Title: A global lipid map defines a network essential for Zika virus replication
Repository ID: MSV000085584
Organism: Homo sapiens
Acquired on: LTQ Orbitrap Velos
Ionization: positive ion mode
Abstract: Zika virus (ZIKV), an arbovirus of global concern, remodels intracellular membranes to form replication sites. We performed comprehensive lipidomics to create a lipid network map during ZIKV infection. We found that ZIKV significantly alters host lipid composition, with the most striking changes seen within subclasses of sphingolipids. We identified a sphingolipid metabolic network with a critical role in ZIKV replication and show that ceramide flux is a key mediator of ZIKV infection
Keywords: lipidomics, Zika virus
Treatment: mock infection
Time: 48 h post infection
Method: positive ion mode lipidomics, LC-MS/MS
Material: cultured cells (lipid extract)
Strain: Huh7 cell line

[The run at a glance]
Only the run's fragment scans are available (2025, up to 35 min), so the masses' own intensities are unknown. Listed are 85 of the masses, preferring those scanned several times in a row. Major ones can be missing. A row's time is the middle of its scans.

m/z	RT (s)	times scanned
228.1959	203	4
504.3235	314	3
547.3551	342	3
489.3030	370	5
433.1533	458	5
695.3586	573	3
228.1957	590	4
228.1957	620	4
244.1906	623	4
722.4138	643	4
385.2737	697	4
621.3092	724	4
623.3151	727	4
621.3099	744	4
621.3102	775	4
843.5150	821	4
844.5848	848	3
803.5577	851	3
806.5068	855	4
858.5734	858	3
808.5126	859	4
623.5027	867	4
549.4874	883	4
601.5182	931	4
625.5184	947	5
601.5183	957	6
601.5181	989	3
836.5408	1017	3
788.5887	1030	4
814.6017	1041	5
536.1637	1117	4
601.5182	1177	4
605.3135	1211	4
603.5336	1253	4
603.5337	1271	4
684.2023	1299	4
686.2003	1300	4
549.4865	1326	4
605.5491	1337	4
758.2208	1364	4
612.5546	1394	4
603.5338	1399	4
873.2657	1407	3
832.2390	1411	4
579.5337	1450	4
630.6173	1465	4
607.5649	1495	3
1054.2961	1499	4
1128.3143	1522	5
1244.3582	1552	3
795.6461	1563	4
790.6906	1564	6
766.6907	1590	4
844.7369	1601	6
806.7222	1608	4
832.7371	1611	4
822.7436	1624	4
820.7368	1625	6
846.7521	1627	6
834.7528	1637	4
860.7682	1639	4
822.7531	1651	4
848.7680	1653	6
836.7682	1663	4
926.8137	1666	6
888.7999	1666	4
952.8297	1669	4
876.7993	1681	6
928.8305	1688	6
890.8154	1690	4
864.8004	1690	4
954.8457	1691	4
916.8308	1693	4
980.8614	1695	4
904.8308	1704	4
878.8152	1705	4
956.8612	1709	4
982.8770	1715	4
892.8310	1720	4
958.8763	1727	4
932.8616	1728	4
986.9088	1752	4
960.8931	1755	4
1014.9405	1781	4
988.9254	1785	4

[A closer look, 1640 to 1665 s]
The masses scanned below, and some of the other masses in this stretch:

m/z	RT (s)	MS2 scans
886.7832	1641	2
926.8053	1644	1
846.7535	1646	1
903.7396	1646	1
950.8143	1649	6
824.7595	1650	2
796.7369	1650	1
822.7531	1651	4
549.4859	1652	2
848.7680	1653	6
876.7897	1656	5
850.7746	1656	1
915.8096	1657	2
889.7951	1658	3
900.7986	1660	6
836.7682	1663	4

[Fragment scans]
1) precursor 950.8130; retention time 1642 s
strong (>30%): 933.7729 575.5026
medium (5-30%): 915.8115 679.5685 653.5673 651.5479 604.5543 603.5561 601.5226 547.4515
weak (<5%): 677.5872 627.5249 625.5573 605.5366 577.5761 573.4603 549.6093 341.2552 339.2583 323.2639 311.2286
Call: Tentative composition C61H108NO6+.

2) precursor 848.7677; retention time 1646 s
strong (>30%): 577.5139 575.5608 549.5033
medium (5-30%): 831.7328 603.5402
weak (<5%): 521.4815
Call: Composition C53H102NO6+; not identified further.

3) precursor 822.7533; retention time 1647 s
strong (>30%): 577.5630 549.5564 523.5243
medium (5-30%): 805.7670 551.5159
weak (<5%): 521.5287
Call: Composition C51H100NO6+; not identified further. This scan alone may not settle the call.

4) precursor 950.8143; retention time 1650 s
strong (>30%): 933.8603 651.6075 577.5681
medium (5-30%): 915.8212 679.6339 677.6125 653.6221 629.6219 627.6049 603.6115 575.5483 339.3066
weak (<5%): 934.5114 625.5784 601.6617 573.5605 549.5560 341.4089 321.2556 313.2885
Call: Tentative composition C61H108NO6+.

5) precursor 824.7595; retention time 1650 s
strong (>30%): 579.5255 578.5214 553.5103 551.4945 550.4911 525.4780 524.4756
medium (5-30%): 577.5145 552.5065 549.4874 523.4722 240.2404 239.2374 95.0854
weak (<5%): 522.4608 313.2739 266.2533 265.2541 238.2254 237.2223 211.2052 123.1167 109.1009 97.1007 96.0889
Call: Composition C51H100NO6+; not identified further. The selected precursor is its M+2 isotope peak.

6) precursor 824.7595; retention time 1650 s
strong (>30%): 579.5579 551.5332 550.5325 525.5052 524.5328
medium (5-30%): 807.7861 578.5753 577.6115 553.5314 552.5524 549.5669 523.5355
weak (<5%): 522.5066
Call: Tentative composition C51H100NO6+. The selected precursor is its M+2 isotope peak.

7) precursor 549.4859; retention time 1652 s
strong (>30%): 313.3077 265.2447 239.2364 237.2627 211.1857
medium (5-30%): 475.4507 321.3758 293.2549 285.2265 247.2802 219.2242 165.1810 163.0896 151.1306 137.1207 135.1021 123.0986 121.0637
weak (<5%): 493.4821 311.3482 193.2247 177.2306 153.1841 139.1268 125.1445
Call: Composition C35H65O4+; not identified further. This scan alone may not settle the call.

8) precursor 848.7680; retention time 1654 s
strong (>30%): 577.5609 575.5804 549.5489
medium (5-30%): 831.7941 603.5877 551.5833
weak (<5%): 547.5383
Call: Tentative composition C53H102NO6+. This scan alone may not settle the call.

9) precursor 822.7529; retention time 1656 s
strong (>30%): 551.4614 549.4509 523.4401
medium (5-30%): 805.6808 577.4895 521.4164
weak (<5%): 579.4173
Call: Composition C51H100NO6+; not identified further. Some main peaks are unassigned, so the spectrum may be mixed.

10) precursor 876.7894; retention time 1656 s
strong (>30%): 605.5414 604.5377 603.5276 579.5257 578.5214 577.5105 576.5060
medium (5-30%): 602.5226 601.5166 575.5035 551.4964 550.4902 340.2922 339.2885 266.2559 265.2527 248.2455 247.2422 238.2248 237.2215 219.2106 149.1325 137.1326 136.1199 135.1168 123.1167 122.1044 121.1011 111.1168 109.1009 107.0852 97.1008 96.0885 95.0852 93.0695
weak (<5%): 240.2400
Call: Tentative composition C55H104NO6+. The selected precursor is its M+2 isotope peak.

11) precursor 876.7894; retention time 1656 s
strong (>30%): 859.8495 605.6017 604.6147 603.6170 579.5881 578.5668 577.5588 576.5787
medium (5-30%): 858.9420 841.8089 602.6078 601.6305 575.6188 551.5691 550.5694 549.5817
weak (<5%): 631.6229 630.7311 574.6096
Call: Tentative composition C55H104NO6+. The selected precursor is its M+2 isotope peak.

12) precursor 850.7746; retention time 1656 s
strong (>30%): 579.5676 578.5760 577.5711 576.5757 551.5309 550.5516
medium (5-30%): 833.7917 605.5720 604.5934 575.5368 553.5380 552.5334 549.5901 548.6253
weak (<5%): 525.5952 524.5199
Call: Tentative composition C53H102NO6+. The selected precursor is its M+2 isotope peak.

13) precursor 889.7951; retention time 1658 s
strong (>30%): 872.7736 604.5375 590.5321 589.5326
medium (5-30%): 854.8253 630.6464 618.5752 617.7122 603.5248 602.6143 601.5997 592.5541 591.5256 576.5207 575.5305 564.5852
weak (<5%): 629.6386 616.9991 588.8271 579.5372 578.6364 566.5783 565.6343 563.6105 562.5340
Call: Tentative composition C55H105N2O6+. This ion alone may not settle the call. Estimated probability 0.79.
Assigned peaks:
563.6105 = C39H79O+
576.5207 = C33H70NO6+
589.5326 = C37H69N2O3+
590.5321 = C34H72NO6+
601.5997 = C40H77N2O+
603.5248 = C38H69NO4+•
872.7736 = C55H102NO6+ (NH3 lost)

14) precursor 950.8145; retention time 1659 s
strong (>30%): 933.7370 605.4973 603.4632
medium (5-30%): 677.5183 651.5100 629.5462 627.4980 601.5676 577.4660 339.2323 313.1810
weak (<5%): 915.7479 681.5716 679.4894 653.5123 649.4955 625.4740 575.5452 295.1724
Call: C61H108NO6+; most likely C61H104O6 as [M+NH4]+. No structure assigned.

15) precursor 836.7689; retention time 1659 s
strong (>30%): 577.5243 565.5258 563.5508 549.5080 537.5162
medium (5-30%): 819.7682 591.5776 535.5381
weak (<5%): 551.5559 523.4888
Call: Tentative composition C52H102NO6+.

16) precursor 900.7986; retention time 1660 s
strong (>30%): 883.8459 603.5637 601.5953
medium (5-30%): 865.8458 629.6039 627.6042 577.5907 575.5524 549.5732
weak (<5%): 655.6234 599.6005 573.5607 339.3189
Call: Composition C57H106NO6+; not identified further. This scan alone may not settle the call.

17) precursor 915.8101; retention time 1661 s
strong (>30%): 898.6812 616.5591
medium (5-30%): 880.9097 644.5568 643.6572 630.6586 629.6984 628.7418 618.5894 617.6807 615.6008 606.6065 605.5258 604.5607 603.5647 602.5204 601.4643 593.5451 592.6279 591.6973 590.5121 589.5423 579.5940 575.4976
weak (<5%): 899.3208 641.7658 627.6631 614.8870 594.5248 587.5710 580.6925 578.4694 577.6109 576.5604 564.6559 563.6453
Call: Tentative composition C57H107N2O6+. This ion alone may not settle the call.

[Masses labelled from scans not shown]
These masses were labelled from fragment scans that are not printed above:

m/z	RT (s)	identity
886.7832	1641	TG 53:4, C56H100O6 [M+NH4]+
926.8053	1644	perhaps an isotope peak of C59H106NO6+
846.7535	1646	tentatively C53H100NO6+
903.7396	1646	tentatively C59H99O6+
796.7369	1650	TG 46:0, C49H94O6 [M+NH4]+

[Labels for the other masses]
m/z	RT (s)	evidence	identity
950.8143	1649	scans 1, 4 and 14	probably C61H104O6 [M+NH4]+
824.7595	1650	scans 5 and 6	perhaps an isotope peak of C51H100NO6+
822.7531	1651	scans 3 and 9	probably C51H100NO6+
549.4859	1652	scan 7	probably C35H65O4+
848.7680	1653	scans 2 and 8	probably C53H102NO6+
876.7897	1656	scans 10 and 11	perhaps an isotope peak of C55H104NO6+
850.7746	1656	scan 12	perhaps an isotope peak of C53H102NO6+
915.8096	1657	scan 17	tentatively C57H107N2O6+
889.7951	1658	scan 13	tentatively C55H105N2O6+
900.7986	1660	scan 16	probably C57H106NO6+
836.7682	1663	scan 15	tentatively C52H102NO6+